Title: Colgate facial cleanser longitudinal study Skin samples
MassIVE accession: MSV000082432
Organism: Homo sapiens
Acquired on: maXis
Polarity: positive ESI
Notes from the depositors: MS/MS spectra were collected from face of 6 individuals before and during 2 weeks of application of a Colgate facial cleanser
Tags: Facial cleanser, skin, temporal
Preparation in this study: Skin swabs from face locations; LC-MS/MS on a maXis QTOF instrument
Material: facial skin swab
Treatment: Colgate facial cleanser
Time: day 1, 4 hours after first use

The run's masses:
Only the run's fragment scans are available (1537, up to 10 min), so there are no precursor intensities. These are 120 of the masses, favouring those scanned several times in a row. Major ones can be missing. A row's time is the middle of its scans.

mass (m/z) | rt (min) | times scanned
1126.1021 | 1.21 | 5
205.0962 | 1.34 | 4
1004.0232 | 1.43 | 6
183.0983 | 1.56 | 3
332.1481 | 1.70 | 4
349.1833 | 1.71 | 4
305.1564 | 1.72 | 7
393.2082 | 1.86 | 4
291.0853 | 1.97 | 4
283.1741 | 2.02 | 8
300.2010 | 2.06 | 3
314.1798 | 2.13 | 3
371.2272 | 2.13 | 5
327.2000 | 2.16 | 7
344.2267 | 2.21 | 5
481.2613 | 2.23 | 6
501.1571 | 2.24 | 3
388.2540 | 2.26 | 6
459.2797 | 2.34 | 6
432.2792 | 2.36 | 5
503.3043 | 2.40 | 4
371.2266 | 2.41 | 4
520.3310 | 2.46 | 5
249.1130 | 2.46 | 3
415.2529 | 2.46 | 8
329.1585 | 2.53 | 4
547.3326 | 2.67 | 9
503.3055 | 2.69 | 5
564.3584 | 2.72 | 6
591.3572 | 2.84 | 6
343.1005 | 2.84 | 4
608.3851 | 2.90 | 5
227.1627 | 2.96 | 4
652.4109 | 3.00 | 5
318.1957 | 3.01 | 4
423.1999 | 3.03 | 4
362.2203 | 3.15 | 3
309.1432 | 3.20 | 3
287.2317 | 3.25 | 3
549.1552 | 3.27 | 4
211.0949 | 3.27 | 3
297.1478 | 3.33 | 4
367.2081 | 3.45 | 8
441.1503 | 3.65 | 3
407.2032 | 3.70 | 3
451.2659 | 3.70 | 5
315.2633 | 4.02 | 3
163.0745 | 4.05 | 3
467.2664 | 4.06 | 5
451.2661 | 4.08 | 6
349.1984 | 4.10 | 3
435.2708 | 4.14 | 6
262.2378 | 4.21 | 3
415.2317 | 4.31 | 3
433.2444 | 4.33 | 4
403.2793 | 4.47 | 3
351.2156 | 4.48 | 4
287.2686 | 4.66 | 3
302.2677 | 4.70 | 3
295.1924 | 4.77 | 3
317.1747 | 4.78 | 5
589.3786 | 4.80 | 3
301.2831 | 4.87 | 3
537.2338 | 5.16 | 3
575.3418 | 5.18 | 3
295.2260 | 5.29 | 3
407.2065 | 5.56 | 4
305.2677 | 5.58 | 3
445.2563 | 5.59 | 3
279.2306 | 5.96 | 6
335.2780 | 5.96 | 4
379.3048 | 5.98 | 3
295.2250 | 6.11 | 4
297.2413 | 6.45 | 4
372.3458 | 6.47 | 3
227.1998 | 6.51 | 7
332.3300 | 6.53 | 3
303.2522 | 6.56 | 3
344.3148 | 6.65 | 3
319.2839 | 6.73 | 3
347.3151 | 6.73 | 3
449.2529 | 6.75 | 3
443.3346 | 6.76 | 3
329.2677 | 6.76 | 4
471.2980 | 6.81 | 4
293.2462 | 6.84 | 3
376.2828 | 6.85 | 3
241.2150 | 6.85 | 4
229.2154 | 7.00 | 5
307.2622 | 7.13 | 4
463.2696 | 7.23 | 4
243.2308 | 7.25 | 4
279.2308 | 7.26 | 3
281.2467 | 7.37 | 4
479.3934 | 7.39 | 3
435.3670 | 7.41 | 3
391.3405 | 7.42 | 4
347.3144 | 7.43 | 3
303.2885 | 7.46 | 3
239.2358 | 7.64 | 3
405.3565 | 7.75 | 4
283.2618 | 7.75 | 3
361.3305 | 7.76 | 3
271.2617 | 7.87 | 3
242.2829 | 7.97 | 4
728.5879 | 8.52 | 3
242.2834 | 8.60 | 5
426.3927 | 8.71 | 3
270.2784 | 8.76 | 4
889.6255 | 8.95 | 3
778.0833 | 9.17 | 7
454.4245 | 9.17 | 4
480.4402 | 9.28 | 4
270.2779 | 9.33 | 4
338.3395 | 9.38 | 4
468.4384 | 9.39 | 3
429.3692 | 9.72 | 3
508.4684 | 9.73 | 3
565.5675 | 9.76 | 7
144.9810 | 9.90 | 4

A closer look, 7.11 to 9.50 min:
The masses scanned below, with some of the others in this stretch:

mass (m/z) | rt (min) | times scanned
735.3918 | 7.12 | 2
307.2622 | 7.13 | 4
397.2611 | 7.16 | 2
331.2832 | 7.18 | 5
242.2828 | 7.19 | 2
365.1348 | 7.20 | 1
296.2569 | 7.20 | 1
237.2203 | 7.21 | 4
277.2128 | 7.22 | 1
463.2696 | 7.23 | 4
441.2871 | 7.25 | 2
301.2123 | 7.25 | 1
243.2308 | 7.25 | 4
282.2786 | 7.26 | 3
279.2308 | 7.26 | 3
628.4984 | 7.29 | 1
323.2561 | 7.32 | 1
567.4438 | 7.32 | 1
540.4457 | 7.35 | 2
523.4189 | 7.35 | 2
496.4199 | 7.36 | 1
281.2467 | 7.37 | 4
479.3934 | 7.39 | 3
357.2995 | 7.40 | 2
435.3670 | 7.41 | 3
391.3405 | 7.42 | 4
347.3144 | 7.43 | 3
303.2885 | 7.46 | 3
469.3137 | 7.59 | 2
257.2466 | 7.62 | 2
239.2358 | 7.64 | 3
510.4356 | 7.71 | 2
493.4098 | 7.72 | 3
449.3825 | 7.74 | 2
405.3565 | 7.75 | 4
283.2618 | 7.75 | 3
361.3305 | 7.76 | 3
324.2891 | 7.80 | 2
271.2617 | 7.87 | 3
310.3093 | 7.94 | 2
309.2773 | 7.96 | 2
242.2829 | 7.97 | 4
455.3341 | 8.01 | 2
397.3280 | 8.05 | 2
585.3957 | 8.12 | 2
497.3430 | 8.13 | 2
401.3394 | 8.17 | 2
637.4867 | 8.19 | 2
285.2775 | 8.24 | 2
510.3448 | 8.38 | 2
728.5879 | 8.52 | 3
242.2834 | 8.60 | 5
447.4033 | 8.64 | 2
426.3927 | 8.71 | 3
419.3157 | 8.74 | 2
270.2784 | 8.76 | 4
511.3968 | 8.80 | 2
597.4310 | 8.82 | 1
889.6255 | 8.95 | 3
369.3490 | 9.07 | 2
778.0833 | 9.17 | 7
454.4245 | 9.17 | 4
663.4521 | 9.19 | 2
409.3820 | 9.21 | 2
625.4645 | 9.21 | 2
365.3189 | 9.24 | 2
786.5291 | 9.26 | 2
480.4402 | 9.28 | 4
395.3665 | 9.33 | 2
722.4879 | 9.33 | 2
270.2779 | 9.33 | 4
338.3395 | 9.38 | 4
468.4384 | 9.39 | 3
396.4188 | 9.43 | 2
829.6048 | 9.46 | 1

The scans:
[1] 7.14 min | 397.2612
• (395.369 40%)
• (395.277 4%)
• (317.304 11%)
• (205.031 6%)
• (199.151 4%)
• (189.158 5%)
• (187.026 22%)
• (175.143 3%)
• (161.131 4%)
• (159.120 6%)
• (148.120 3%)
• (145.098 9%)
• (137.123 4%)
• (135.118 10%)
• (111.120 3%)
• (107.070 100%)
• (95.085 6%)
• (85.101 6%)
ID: C19H41O6S+; most likely C19H40O6S as [M+H]+. No structure assigned.
Chance of each structure for C19H40O6S [M+H]+:
CCCCCCCCCCCC(CCS(=O)(=O)O)COCCOCCO (0.20)
CCCCCCCCCCCCCCC(O)C(O)C(CO)OS(C)(=O)=O (0.05)
not listed (0.75)
Peak formulas, by exact mass:
m/z 317.304 C19H41O3+
m/z 187.026 C4H11O6S+
m/z 161.131 C12H17+
m/z 159.120 C9H19S+
m/z 107.070 C4H11O3+
m/z 95.085 C7H11+
m/z 85.101 C6H13+

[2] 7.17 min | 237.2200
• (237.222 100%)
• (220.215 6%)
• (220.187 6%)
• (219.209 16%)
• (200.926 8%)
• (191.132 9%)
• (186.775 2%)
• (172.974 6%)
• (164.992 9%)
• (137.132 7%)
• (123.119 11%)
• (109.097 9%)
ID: Tentatively Isobornyl cyclohexanol, CC1C2CC(CC2C2CCCC(O)C2)C1(C)C (C16H28O, [M+H]+).

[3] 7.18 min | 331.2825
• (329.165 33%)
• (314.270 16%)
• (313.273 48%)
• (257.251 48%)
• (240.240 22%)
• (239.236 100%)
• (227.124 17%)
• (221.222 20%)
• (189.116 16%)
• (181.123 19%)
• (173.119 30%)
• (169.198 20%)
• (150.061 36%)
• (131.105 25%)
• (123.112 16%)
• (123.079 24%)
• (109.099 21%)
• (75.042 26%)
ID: Tentatively the lipid MG 16:0 (C19H38O4, [M+H]+). Much of the strong signal is not assigned to this ion.

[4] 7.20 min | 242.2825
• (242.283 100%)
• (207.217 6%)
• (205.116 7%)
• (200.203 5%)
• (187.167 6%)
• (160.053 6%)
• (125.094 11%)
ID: The ion is C16H36N+. This scan alone may not settle the call.

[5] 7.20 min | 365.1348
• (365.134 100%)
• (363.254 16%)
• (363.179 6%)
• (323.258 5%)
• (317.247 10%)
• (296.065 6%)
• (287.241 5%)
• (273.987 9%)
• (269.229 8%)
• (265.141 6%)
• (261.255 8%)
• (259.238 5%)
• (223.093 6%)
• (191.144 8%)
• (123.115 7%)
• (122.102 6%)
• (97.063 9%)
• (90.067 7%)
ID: Best ion formula, uncertain: C20H22NaO5+. This ion alone may not settle the call.

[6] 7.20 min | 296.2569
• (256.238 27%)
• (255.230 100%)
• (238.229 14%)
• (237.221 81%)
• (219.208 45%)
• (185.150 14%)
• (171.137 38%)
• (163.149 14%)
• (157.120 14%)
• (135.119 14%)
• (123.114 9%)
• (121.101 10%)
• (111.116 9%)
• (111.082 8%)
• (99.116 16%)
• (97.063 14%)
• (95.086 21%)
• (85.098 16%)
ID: Best ion formula, uncertain: C18H34NO2+. This scan alone may not settle the call.
Peak formulas, by exact mass:
m/z 255.230 C16H31O2+
m/z 237.221 C16H29O+
m/z 171.137 C10H19O2+
m/z 163.149 C12H19+
m/z 121.101 C9H13+
m/z 111.116 C8H15+
m/z 99.116 C7H15+
m/z 95.086 C7H11+

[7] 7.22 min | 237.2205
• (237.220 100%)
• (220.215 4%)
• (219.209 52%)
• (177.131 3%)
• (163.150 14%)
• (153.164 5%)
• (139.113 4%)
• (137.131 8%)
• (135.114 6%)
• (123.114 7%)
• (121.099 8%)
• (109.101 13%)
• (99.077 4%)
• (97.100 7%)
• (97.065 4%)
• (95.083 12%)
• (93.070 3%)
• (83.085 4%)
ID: C16H29O+; most likely C16H28O as [M+H]+. No structure assigned.

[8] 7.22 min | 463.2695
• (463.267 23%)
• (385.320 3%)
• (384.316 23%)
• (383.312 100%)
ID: Likely 2-[2-(2-pentadecoxyethoxy)ethoxy]ethyl hydrogen sulfate, CCCCCCCCCCCCCCCOCCOCCOCCOS(=O)(=O)O or a close isomer (C21H44O7S, [M+Na]+). Class: Organic sulfuric acids and derivatives.
Peak formulas, by exact mass:
m/z 463.267 precursor
m/z 383.312 C21H44NaO4+

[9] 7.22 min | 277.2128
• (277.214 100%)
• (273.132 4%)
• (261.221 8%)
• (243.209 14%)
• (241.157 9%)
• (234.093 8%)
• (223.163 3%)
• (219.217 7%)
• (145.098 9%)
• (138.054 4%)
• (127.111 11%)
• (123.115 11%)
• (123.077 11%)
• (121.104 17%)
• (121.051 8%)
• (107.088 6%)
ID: Best ion formula, uncertain: C16H30NaO2+. This scan alone may not settle the call.

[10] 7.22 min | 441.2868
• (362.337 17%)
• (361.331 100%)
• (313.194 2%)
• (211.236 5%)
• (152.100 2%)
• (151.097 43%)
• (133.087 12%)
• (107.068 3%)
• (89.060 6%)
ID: Elutes with scan 8, and together they fit one molecule, C21H44O7S, as [M+Na]+ there and [M+H]+ here. [M+H]+ of C21H44O7S; a weak lead is 2-[2-(2-pentadecoxyethoxy)ethoxy]ethyl hydrogen sulfate, CCCCCCCCCCCCCCCOCCOCCOCCOS(=O)(=O)O or something close to it. This scan alone may not settle the call.
Peak formulas, by exact mass:
m/z 361.331 C21H45O4+
m/z 151.097 C6H15O4+
m/z 89.060 C4H9O2+

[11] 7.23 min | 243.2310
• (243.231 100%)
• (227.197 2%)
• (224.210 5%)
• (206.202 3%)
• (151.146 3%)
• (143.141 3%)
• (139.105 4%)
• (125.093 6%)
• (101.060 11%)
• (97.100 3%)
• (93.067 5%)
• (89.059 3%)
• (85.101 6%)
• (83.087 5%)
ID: C15H31O2+; most likely C15H30O2 as [M+H]+. No structure assigned.

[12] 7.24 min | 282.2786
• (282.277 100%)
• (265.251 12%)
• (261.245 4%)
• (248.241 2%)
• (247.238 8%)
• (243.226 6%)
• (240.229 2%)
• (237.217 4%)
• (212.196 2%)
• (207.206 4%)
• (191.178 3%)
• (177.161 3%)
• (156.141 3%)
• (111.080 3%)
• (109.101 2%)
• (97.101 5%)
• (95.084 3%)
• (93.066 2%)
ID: C18H36NO+; most likely C18H35NO as [M+H]+. No structure assigned.

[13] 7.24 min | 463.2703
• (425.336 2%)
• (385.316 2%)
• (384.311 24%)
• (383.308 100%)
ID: Best ion formula, uncertain: C21H44NaO7S+. This scan alone may not settle the call. Much of the strong signal is not assigned to this ion.

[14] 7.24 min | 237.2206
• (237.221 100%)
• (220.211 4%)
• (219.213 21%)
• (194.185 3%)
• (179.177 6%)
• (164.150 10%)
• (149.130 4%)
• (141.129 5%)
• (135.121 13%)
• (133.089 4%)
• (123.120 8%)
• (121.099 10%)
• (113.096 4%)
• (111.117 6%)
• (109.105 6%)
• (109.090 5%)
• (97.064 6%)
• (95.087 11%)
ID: The ion is C16H29O+.

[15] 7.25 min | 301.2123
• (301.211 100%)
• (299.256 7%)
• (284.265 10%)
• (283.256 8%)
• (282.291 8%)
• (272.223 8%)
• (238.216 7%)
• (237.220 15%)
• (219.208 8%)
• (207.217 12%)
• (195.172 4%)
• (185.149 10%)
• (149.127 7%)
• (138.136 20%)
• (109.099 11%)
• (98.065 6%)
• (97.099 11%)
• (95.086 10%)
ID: The ion is C18H30NaO2+. This ion alone may not settle the call.

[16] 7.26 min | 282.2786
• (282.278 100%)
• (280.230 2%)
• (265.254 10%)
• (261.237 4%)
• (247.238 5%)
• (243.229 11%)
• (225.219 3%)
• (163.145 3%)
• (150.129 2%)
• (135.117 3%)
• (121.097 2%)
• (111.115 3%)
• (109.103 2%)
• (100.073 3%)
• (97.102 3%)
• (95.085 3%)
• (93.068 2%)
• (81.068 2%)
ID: The ion is C18H36NO+.

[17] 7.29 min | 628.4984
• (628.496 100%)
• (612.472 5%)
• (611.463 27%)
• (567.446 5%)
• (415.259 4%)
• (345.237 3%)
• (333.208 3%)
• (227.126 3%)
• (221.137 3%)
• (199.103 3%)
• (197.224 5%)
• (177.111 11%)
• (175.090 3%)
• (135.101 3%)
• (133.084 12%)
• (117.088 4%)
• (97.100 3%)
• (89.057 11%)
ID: Best ion formula, uncertain: C32H70NO10+.

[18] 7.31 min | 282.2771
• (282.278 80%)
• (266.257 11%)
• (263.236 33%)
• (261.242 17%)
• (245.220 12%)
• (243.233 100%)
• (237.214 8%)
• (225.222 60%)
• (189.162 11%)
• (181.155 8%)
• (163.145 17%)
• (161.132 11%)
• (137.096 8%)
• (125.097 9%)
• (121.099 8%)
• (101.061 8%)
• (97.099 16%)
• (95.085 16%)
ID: The ion is C18H36NO+. This scan alone may not settle the call. Much of the strong signal is not assigned to this ion.

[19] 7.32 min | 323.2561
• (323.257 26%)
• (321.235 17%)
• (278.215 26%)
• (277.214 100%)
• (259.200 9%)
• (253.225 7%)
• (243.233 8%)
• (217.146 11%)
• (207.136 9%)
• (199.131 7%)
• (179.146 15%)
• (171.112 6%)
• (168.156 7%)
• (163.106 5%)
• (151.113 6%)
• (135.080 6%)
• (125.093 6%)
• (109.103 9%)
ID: Tentatively the lipid FA 18:3;O ethyl ester (C20H34O3, [M+H]+).
Peak formulas, by exact mass:
m/z 323.257 precursor
m/z 277.214 C18H29O2+
m/z 243.233 C15H31O2+
m/z 135.080 C9H11O+

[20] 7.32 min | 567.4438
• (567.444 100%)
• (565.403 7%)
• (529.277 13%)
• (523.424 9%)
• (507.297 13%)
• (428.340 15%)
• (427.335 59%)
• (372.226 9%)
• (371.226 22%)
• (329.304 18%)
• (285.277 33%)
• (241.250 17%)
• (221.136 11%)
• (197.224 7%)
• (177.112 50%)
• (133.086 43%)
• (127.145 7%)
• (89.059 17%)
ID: Best ion formula, uncertain: C30H63O9+. This ion alone may not settle the call.
Peak formulas, by exact mass:
m/z 567.444 precursor
m/z 371.226 C16H35O9+
m/z 329.304 C20H41O3+
m/z 285.277 C18H37O2+
m/z 177.112 C8H17O4+
m/z 133.086 C6H13O3+
m/z 89.059 C4H9O2+

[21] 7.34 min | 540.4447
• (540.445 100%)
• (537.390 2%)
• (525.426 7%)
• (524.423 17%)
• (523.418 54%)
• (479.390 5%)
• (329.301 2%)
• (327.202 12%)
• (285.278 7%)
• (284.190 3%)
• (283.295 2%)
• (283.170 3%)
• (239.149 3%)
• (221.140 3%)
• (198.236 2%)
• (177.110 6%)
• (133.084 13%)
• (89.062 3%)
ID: [M+NH4]+ of C28H58O8; a weak lead is CCCCCCCCCCCCCCOCCOCCOCCOCCOCCOCCOCCO or something close to it.
Peak formulas, by exact mass:
m/z 540.445 precursor
m/z 523.418 C28H59O8+
m/z 479.390 C26H55O7+
m/z 327.202 C14H31O8+
m/z 285.278 C18H37O2+
m/z 239.149 C10H23O6+

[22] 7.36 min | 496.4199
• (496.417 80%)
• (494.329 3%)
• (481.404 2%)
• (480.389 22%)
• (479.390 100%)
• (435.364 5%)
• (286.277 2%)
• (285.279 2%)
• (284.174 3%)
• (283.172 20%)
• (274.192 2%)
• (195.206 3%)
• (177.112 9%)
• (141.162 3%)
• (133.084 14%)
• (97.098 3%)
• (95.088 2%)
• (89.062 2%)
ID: Best ion formula, uncertain: C26H58NO7+.
Peak formulas, by exact mass:
m/z 496.417 precursor
m/z 480.389 C25H54NO7+
m/z 479.390 C26H55O7+
m/z 435.364 C24H51O6+
m/z 283.172 C12H27O7+

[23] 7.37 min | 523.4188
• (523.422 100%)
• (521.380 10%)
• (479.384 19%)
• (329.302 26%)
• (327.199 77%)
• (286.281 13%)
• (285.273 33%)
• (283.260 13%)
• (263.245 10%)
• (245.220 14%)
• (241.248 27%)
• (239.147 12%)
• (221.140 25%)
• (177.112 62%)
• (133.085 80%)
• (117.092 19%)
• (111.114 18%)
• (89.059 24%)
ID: Comes out with scan 21, and together they fit one molecule, C28H58O8, as [M+NH4]+ there and [M+H]+ here. So this ion is probably C28H59O8+.
Chance of each structure for C28H58O8 [M+H]+:
CCCCCCCCCCCCCCOCCOCCOCCOCCOCCOCCOCCO (0.38)
CC(C)(C)OCCCCCCCCCCCCOCCOCCOCCOCCOCCOCCO (0.07)
not listed (0.55)
Peak formulas, by exact mass:
m/z 523.422 precursor
m/z 329.302 C20H41O3+
m/z 327.199 C14H31O8+
m/z 239.147 C10H23O6+
m/z 117.092 C6H13O2+

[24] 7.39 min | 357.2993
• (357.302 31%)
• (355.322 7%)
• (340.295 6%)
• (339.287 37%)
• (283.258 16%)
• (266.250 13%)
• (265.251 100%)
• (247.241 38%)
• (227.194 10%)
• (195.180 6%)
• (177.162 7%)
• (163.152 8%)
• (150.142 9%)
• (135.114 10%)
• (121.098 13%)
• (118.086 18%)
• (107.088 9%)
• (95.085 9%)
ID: C21H41O4+; most likely C21H40O4 as [M+H]+. No structure assigned. This scan alone may not settle the call.
Peak formulas, by exact mass:
m/z 357.302 precursor
m/z 339.287 C21H39O3+
m/z 265.251 C18H33O+
m/z 247.241 C18H31+
m/z 177.162 C13H21+
m/z 95.085 C7H11+

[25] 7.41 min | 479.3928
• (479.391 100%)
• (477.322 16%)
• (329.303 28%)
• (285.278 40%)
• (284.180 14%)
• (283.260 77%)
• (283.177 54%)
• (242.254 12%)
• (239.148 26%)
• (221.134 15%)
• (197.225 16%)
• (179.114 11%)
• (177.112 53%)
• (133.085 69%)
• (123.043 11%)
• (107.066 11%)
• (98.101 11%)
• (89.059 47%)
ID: Best ion formula, uncertain: C26H55O7+.
Chance of each structure for C26H54O7 [M+H]+:
3,6,9,12,15,18-Hexaoxadotriacontan-1-ol, CCCCCCCCCCCCCCOCCOCCOCCOCCOCCOCCO (0.38)
CCCCCCCCCCOCCOCCOCCOCCOCCOCCCCCCO (0.08)
CCCCCCCCCCCCCCC(O)COCCOCCOCCOCCOCCO (0.05)
not listed (0.49)
Peak formulas, by exact mass:
m/z 479.391 precursor
m/z 329.303 C20H41O3+
m/z 285.278 C18H37O2+
m/z 283.177 C12H27O7+
m/z 239.148 C10H23O6+
m/z 197.225 C14H29+
m/z 123.043 C7H7O2+

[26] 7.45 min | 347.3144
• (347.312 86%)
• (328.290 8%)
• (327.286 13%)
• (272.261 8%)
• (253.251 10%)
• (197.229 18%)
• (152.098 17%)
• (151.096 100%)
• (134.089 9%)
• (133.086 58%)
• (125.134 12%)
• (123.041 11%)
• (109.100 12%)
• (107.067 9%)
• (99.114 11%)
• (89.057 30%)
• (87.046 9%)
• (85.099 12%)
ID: C20H43O4+; most likely C20H42O4 as [M+H]+. No structure assigned. This scan alone may not settle the call.
Chance of each structure for C20H42O4 [M+H]+:
2-[2-(2-tetradecoxyethoxy)ethoxy]ethanol, CCCCCCCCCCCCCCOCCOCCOCCO (0.31)
2-[2-(2-tetradecan-7-yloxyethoxy)ethoxy]ethanol, CCCCCCCC(CCCCCC)OCCOCCOCCO (0.04)
2-[2-(2-tetradecan-5-yloxyethoxy)ethoxy]ethanol, CCCCCCCCCC(CCCC)OCCOCCOCCO (0.04)
not listed (0.61)
Peak formulas, by exact mass:
m/z 347.312 precursor
m/z 253.251 C17H33O+
m/z 151.096 C6H15O4+
m/z 109.100 C8H13+

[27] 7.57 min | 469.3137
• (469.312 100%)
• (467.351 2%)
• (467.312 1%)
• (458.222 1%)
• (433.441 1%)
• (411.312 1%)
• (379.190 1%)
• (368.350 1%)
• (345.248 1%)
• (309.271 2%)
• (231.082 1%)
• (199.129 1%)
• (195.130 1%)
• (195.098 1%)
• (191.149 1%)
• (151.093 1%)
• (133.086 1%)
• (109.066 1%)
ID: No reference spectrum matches. No confident formula. Small ions: 109.066 C7H9O+.

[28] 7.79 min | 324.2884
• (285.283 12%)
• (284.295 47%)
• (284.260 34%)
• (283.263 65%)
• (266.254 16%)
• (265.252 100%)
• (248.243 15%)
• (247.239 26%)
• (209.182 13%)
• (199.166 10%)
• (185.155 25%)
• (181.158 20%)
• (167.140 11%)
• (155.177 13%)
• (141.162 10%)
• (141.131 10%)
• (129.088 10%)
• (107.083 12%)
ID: The ion is C20H38NO2+.
Peak formulas, by exact mass:
m/z 284.260 C17H34NO2+
m/z 283.263 C18H35O2+
m/z 265.252 C18H33O+
m/z 181.158 C12H21O+
m/z 141.162 C10H21+

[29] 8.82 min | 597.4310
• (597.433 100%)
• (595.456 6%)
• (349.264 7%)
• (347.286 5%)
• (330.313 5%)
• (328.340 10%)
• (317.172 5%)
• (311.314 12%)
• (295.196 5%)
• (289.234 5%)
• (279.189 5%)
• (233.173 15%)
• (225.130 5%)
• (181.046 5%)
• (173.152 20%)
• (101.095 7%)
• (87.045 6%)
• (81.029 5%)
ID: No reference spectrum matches. No confident formula.

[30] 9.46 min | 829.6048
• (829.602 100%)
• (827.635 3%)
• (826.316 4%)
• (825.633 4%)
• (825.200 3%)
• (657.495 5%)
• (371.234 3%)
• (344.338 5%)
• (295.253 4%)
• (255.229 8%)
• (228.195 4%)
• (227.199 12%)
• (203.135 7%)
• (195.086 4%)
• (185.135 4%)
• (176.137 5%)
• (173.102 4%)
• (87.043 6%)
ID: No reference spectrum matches. No confident formula. Small ions: 173.102 C6H13N4O2+, 87.043 C4H7O2+.

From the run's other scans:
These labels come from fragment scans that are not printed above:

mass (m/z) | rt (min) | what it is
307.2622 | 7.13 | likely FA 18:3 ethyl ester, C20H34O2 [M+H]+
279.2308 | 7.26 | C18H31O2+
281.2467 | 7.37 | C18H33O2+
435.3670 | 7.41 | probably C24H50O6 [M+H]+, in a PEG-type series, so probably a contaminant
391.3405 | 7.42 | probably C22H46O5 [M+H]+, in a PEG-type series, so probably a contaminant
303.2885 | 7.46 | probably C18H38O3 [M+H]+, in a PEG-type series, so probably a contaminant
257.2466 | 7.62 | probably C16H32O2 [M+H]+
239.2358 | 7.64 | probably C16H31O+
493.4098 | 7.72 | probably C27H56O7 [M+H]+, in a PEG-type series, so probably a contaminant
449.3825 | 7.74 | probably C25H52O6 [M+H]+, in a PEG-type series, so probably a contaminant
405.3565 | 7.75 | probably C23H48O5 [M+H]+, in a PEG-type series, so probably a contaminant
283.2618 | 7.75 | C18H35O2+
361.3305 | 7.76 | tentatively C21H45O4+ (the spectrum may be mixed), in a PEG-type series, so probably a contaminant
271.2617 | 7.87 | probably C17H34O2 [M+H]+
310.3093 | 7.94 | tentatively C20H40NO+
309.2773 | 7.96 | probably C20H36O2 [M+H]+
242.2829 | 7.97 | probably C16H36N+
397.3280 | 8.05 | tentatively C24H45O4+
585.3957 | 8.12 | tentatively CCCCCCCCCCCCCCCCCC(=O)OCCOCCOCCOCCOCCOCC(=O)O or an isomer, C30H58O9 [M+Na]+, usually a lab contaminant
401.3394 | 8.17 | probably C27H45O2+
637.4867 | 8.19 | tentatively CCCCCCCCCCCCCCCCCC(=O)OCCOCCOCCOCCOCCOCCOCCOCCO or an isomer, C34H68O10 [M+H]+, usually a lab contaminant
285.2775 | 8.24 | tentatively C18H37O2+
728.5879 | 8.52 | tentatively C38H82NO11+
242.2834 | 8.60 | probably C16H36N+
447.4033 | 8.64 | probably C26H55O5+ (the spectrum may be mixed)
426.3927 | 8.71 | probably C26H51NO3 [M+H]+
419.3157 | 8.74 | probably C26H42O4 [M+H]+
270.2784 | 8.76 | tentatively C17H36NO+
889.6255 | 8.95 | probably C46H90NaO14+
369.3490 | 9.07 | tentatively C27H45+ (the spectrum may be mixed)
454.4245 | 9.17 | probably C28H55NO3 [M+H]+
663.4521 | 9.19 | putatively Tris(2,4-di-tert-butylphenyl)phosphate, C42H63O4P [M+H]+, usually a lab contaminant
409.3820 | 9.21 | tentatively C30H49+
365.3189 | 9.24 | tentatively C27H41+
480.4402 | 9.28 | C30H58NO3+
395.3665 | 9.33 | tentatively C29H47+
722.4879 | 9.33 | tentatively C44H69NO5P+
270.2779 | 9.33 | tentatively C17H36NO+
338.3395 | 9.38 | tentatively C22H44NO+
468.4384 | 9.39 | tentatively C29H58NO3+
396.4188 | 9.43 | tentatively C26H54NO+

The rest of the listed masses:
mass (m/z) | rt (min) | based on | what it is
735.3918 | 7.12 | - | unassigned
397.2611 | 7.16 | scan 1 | probably C19H40O6S [M+H]+
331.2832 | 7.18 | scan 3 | tentatively MG 16:0, C19H38O4 [M+H]+ (the spectrum may be mixed)
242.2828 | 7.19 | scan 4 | probably C16H36N+
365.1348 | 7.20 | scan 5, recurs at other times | tentatively C20H22NaO5+ (perhaps background, or a peak's tail)
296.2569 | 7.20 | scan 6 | tentatively C18H34NO2+
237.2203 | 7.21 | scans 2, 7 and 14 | tentatively Isobornyl cyclohexanol, C16H28O [M+H]+
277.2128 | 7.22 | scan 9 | tentatively C16H30NaO2+
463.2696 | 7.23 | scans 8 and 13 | likely 2-[2-(2-pentadecoxyethoxy)ethoxy]ethyl hydrogen sulfate or an isomer, C21H44O7S [M+Na]+, usually a lab contaminant
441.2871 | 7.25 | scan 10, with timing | probably [M+H]+ of the molecule that gives 463.2696 (C21H44O7S), usually a lab contaminant
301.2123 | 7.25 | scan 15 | probably C18H30NaO2+
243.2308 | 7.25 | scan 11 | probably C15H30O2 [M+H]+
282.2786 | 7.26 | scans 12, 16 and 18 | probably C18H35NO [M+H]+
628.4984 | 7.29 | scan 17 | tentatively C32H70NO10+
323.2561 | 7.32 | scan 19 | tentatively FA 18:3;O ethyl ester, C20H34O3 [M+H]+
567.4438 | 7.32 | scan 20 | tentatively C30H63O9+, in a PEG-type series, so probably a contaminant
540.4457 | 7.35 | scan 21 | tentatively CCCCCCCCCCCCCCOCCOCCOCCOCCOCCOCCOCCO or an isomer, C28H58O8 [M+NH4]+, usually a lab contaminant
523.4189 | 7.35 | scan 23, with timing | probably [M+H]+ of the molecule that gives 540.4457 (tentatively CCCCCCCCCCCCCCOCCOCCOCCOCCOCCOCCOCCO or an isomer), usually a lab contaminant
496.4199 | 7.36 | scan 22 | tentatively C26H58NO7+
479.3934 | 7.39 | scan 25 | tentatively C26H55O7+, in a PEG-type series, so probably a contaminant
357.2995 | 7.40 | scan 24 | probably C21H40O4 [M+H]+
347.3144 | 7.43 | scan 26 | probably C20H42O4 [M+H]+, in a PEG-type series, so probably a contaminant
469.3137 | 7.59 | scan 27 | unassigned
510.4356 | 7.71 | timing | probably [M+NH4]+ of the molecule that gives 493.4098 (C27H56O7), in a PEG-type series, so probably a contaminant
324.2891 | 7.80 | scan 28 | C20H38NO2+
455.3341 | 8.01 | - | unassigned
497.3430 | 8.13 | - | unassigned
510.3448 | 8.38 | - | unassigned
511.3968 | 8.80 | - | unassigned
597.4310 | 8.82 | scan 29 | unassigned
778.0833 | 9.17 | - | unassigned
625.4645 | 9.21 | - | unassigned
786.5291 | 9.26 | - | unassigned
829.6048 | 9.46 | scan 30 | unassigned

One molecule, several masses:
- At 7.23 min, 2 masses probably come from one molecule, likely 2-[2-(2-pentadecoxyethoxy)ethoxy]ethyl hydrogen sulfate or an isomer (C21H44O7S), usually a lab contaminant: 463.2696 [M+Na]+ and 441.2871 [M+H]+.
- At 7.35 min, 2 masses probably come from one molecule, tentatively CCCCCCCCCCCCCCOCCOCCOCCOCCOCCOCCOCCO or an isomer (C28H58O8), usually a lab contaminant: 540.4457 [M+NH4]+ and 523.4189 [M+H]+.
- At 7.72 min, 2 masses probably come from one molecule, C27H56O7, in a PEG-type series, so probably a contaminant: 493.4098 [M+H]+ and 510.4356 [M+NH4]+.